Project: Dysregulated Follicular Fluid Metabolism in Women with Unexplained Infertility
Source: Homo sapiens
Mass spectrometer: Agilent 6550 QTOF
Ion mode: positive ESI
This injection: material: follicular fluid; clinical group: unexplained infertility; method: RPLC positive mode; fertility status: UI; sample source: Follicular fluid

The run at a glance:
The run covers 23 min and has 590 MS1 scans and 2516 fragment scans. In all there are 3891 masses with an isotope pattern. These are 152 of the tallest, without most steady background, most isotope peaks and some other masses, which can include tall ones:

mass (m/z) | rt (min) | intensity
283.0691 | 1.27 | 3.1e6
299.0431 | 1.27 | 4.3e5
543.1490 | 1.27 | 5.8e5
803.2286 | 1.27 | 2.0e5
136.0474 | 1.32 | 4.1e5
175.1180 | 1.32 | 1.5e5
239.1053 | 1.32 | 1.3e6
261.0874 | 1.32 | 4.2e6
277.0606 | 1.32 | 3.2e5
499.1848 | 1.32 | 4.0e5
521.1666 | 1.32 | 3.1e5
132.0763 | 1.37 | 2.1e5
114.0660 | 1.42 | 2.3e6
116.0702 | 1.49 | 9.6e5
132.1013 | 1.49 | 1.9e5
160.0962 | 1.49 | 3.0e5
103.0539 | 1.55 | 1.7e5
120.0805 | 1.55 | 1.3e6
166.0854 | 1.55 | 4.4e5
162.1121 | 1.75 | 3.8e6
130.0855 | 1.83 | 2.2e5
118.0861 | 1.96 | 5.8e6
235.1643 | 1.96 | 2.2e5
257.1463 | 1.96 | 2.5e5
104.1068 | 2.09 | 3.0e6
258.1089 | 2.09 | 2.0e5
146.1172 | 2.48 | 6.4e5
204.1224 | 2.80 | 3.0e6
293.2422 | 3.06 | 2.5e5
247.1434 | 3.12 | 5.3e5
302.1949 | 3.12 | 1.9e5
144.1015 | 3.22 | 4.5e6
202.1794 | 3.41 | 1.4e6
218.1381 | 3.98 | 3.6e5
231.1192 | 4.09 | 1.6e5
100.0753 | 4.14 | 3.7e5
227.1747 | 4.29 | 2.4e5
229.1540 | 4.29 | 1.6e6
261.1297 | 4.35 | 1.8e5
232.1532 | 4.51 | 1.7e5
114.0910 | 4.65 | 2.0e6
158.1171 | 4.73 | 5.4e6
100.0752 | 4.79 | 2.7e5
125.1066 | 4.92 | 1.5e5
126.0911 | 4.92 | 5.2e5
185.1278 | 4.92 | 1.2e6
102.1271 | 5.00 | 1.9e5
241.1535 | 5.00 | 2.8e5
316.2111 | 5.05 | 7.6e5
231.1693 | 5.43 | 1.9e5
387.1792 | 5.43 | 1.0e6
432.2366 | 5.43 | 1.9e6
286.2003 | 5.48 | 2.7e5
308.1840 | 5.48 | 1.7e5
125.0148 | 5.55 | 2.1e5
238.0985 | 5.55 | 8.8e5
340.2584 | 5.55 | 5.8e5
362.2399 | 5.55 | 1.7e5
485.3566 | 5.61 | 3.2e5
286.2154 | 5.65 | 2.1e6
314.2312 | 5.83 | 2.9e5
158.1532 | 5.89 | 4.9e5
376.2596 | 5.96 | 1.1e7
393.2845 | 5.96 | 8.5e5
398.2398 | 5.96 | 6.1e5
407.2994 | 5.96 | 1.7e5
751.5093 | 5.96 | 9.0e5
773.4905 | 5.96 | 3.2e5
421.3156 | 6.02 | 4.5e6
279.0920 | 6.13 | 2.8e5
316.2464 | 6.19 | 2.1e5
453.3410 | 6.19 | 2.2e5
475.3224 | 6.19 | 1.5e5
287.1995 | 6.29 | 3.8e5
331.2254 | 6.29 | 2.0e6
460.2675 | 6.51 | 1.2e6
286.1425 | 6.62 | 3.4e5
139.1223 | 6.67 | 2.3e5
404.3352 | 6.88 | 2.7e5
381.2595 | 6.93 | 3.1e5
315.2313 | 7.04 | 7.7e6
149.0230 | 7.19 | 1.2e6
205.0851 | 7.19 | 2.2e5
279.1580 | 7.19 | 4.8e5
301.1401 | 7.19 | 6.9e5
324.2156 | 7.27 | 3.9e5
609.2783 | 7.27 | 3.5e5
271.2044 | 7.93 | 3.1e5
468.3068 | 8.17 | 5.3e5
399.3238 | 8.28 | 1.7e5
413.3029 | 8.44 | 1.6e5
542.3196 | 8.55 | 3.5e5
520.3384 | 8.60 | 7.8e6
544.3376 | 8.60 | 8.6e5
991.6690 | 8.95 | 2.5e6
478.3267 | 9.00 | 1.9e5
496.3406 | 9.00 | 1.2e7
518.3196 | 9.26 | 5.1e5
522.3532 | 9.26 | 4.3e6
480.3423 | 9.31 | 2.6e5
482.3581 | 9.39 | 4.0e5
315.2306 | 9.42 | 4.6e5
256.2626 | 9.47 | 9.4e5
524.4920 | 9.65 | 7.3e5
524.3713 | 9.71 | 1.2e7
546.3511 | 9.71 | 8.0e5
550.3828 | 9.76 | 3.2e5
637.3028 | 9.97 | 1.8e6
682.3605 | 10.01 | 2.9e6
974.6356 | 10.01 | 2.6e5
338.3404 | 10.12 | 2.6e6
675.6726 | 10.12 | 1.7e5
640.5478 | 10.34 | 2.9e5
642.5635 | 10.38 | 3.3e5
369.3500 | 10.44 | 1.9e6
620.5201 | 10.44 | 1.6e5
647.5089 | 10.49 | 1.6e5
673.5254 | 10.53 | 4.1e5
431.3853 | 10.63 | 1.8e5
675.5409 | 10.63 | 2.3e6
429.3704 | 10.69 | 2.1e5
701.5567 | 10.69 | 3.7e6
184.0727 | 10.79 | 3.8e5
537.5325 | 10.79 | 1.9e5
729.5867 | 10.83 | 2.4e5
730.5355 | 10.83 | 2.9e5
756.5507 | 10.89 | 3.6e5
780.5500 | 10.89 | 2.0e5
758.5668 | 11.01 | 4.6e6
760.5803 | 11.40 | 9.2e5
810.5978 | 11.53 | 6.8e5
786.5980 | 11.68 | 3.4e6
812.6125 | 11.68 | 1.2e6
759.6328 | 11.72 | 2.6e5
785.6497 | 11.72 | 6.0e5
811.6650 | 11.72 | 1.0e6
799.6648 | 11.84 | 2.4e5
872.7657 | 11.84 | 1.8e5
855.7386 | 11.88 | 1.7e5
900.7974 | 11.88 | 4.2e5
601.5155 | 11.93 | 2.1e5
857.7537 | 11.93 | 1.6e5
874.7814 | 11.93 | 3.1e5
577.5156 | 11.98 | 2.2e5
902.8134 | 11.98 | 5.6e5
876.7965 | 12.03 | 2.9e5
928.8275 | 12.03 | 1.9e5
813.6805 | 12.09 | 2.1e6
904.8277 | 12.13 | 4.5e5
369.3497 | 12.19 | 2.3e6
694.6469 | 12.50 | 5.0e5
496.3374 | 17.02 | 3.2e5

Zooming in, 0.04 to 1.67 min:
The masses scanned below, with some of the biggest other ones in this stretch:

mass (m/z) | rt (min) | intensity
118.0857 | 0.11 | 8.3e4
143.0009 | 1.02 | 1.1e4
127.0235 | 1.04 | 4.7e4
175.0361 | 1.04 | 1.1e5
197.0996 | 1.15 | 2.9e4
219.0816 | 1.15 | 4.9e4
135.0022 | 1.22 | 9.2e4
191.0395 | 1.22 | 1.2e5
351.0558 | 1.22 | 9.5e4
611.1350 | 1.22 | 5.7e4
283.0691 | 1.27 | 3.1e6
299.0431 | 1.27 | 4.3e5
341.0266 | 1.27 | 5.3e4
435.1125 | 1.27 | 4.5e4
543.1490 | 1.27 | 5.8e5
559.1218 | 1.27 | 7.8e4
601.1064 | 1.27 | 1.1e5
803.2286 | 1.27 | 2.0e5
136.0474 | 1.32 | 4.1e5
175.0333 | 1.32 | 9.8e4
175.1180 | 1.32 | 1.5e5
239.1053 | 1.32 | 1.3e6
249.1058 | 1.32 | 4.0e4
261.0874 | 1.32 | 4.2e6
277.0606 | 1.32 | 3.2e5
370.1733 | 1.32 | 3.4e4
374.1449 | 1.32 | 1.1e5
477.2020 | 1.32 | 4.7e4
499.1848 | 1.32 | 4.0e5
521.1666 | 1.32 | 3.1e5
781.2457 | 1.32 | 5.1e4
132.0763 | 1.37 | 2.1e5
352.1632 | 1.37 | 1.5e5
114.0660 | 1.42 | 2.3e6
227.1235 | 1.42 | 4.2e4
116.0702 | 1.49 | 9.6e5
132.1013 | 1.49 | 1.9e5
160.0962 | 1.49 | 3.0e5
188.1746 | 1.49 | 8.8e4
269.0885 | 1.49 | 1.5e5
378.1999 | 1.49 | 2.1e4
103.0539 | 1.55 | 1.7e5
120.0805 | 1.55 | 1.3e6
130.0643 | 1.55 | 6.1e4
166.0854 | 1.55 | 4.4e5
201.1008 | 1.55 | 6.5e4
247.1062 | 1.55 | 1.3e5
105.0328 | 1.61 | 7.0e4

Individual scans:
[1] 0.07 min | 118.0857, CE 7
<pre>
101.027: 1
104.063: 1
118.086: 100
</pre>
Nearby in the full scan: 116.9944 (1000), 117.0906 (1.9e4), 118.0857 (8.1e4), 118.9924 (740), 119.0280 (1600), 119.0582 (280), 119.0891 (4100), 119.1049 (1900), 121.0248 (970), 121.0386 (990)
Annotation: The ion is C5H12NO2+. A better scan would help confirm this.

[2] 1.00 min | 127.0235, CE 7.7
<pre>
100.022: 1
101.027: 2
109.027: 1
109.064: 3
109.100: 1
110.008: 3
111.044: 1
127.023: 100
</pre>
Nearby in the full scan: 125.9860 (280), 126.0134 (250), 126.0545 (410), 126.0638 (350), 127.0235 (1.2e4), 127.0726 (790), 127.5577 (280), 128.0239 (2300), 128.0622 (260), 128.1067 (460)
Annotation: Formula: undetermined. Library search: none.

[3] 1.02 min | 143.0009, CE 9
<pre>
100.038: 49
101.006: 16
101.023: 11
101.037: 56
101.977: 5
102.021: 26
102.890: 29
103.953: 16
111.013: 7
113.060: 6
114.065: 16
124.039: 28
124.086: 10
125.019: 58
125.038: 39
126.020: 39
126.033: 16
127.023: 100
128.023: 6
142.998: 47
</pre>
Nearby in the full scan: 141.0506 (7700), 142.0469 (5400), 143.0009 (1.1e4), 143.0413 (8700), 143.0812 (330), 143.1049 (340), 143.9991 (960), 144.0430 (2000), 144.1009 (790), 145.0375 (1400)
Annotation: Formula: undetermined. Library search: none.

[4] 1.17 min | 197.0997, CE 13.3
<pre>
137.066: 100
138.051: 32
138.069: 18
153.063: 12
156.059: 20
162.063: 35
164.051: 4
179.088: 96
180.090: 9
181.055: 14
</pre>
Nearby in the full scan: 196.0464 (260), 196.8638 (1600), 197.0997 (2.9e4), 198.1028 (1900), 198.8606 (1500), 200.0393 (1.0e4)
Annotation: The ion is C6H14N4NaO2+. A better scan would help confirm this.

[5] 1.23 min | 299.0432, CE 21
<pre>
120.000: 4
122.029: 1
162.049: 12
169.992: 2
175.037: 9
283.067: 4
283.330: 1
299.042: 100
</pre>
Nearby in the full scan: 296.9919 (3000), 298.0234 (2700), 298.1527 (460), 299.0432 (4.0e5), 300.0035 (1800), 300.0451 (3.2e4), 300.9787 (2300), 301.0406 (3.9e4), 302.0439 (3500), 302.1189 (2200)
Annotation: The ion is C8H17KN2NaO4S+. This ion alone may not settle the call.

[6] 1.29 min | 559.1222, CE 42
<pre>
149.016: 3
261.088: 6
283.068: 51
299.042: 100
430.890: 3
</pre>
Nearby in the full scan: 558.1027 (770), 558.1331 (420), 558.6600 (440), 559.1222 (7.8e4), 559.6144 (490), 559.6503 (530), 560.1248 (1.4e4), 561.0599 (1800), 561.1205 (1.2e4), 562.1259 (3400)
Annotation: Formula: undetermined. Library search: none.

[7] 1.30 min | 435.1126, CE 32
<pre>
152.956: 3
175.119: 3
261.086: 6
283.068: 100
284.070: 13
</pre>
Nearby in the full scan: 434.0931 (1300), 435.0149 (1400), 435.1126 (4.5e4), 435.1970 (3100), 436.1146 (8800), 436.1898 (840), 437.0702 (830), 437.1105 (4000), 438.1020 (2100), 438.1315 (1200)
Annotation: Formula candidates: C18H19N4O9+, score 0.50. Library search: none.

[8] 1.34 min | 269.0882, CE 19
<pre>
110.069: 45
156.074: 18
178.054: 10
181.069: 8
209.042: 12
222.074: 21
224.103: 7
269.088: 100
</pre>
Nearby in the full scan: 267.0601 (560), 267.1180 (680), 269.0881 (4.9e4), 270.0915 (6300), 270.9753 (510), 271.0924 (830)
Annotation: The ion is C13H14N2NaO3+. A better scan would help confirm this.

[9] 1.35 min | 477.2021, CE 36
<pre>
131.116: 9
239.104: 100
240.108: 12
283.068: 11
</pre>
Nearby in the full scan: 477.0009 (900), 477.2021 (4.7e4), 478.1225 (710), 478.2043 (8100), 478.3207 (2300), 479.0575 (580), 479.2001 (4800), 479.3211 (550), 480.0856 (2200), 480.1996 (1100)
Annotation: The ion is C16H37N4O8S2+. Likely class: Diazinanes.

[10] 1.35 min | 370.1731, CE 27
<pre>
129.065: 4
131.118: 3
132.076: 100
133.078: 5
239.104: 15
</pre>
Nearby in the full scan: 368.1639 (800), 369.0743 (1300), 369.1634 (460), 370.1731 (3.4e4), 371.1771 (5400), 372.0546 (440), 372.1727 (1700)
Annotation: Formula candidates: C20H24N3O4+, score 0.09. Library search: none.

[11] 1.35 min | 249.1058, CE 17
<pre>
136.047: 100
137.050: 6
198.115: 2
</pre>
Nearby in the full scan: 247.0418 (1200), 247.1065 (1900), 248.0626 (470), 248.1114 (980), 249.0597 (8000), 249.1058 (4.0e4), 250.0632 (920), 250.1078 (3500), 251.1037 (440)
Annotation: Ion formula probably C8H14N6NaO2+.
Peak assignments:
- 136.047 C4H7N3NaO+ loss of C4H7N3O

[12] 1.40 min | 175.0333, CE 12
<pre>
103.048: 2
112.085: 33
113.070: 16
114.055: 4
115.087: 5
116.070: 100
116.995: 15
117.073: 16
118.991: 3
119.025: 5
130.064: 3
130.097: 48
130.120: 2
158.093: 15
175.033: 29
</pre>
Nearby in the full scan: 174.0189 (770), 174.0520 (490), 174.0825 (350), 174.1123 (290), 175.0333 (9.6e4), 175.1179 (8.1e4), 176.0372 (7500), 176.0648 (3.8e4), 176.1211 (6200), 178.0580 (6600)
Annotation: Formula: undetermined. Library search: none.

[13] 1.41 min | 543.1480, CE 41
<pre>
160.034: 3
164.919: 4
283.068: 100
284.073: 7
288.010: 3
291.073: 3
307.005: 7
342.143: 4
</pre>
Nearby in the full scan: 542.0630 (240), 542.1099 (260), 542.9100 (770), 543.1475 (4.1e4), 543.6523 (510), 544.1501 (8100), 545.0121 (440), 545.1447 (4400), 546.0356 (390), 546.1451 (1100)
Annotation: Formula: undetermined. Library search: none.

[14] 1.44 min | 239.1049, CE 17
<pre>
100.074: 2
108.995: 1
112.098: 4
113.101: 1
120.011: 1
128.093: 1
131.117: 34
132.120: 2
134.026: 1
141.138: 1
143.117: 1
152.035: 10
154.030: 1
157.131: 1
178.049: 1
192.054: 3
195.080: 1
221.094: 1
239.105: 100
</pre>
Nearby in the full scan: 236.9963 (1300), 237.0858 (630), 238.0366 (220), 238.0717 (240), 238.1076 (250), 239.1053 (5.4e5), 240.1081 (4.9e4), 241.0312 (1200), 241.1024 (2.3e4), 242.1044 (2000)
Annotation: [M+H]+ of C8H18N2O4S, probably 4-(2-Hydroxyethyl)-1-piperazineethanesulfonic acid, O=S(=O)(O)CCN1CCN(CCO)CC1. A better scan would help confirm this.
Peak assignments:
- 239.105 precursor
- 131.117 C6H15N2O+ loss of C2H4O3S
- 120.011 C3H6NO2S+ loss of C5H13NO2
Possible structures for C8H18N2O4S [M+H]+ (probability):
- 4-(2-Hydroxyethyl)-1-piperazineethanesulfonic acid, O=S(=O)(O)CCN1CCN(CCO)CC1: 0.79
- something else: 0.21

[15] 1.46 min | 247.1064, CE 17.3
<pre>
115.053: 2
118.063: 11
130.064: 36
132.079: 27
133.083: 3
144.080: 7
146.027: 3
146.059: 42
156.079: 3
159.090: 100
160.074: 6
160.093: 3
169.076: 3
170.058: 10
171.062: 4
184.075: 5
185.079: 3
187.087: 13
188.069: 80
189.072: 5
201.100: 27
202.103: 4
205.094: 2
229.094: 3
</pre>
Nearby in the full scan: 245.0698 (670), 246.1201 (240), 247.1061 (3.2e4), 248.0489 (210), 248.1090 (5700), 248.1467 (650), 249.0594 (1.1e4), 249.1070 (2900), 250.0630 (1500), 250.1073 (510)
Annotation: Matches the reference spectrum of N-Acetyltryptophan. Formula C13H14N2O3, ion [M+H]+, structure CC(=O)NC(Cc1c[nH]c2ccccc12)C(=O)O.
Peak assignments:
- 188.069 C11H10NO2+ loss of C2H5NO
- 184.075 C12H10NO+ loss of CH5NO2
- 170.058 C11H8NO+ loss of C2H7NO2
- 160.074 C10H10NO+ loss of C3H5NO2
- 159.090 C10H11N2+ tryptophan immonium
- 156.079 C11H10N+ loss of C2H5NO3
- 146.059 C9H8NO+ loss of C4H7NO2
- 144.080 C10H10N+ loss of C3H5NO3
- 132.079 C9H10N+ loss of C4H5NO3
- 130.064 C9H8N+ indolylmethyl (quinolinium)
- 115.053 C9H7+ loss of C4H8N2O3

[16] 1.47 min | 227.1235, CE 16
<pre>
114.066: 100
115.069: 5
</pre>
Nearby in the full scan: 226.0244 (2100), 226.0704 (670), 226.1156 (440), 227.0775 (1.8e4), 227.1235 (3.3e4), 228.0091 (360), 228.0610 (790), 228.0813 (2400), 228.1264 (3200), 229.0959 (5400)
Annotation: The ion is C8H15N6O2+.
Peak assignments:
- 114.066 C4H8N3O+ loss of C4H7N3O

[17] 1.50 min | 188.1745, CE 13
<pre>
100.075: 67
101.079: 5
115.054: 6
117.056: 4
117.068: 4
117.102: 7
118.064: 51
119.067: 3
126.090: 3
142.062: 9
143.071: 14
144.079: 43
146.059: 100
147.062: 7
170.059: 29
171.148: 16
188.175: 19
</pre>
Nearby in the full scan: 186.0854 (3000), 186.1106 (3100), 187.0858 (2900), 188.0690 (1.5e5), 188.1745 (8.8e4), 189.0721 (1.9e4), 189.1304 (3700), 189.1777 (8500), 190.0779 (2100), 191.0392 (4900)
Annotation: Ion formula probably C9H22N3O+. This spectrum alone may not be enough to confirm it. Some main peaks are unassigned, so the spectrum may be mixed. The spectrum may be mixed.

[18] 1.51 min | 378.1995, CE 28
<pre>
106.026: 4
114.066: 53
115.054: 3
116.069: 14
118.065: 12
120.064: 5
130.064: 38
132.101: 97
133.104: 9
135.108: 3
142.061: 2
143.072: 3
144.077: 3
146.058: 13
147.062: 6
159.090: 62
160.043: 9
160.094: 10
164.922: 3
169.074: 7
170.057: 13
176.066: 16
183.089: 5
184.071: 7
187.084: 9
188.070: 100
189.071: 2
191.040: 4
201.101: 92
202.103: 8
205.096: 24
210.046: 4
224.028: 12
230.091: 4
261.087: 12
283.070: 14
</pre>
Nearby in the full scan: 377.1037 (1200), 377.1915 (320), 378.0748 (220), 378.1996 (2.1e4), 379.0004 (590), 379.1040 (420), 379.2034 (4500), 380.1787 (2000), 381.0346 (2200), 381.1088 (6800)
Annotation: Fragments with one fitting formula: 132.101 C6H14NO2+, 130.064 C9H8N+, 120.064 C4H10NO3+, 118.065 C8H8N+. Commonly read as 130.064 (indole methylene), though other structures fit. Formula: undetermined. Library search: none.

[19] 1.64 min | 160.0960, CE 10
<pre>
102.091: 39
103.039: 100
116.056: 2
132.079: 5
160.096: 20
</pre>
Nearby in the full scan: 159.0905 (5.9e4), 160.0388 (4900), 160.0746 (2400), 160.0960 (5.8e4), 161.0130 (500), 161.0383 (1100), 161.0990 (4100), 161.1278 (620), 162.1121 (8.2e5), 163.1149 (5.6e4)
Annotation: The ion is C7H14NO3+.
Peak assignments:
- 160.096 precursor
- 103.039 C4H7O3+ loss of C3H7N
- 102.091 C5H12NO+ loss of C2H2O2

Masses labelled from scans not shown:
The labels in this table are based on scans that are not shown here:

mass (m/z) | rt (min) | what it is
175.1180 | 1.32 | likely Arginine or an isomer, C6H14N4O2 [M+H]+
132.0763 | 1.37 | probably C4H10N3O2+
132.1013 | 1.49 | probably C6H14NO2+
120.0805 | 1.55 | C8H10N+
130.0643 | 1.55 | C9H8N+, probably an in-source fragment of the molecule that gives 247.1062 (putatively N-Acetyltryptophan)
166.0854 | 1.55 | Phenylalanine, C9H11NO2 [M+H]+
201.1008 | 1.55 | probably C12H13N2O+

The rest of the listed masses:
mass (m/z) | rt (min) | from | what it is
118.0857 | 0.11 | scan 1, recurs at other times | probably C5H12NO2+ (perhaps background, or a peak's tail)
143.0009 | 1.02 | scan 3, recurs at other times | unlabelled (perhaps background, or a peak's tail)
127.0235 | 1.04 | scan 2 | unlabelled
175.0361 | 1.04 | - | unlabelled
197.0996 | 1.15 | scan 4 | probably C6H14N4NaO2+
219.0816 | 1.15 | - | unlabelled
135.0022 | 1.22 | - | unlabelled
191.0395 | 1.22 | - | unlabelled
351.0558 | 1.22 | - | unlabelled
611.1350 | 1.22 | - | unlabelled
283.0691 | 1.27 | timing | probably [M+2Na-H]+ of the molecule that gives 239.1053 (C8H18N2O4S), usually a lab contaminant
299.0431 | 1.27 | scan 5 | probably C8H17KN2NaO4S+
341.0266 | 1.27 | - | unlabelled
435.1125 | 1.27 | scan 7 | unlabelled
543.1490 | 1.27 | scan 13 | unlabelled
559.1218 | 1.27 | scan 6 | unlabelled
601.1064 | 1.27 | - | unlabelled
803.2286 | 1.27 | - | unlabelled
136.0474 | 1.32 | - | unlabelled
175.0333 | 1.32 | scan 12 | unlabelled
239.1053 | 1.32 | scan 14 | likely 4-(2-Hydroxyethyl)-1-piperazineethanesulfonic acid, C8H18N2O4S [M+H]+, usually a lab contaminant
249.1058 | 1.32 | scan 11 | tentatively C8H14N6NaO2+
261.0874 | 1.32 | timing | probably [M+Na]+ of the molecule that gives 239.1053 (C8H18N2O4S), usually a lab contaminant
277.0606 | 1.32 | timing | probably [M+K]+ of the molecule that gives 239.1053 (C8H18N2O4S), usually a lab contaminant
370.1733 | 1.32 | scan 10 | unlabelled
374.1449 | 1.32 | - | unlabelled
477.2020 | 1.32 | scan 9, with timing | probably [2M+H]+ of the molecule that gives 239.1053 (C8H18N2O4S), usually a lab contaminant
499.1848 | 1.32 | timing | probably [2M+Na]+ of the molecule that gives 239.1053 (C8H18N2O4S), usually a lab contaminant
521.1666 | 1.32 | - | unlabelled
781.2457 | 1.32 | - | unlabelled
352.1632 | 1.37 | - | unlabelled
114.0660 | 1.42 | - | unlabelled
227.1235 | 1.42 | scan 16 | C8H15N6O2+
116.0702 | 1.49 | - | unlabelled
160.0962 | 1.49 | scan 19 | C7H14NO3+
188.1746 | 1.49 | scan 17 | tentatively C9H22N3O+ (the spectrum may be mixed)
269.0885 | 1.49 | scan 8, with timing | probably [M+Na]+ of the molecule that gives 247.1062 (putatively N-Acetyltryptophan)
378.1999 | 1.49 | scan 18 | unlabelled
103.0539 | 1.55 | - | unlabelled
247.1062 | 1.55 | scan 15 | putatively N-Acetyltryptophan, C13H14N2O3 [M+H]+
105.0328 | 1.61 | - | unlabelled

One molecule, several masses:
- At 1.32 min, 6 masses probably come from one molecule, likely 4-(2-Hydroxyethyl)-1-piperazineethanesulfonic acid (C8H18N2O4S), usually a lab contaminant: 239.1053 [M+H]+, 261.0874 [M+Na]+, 277.0606 [M+K]+, 283.0691 [M+2Na-H]+, 477.2020 [2M+H]+ and 499.1848 [2M+Na]+.
- At 1.55 min, 3 masses probably come from one molecule, putatively N-Acetyltryptophan (C13H14N2O3): 247.1062 [M+H]+, 269.0885 [M+Na]+ and 130.0643 fragment.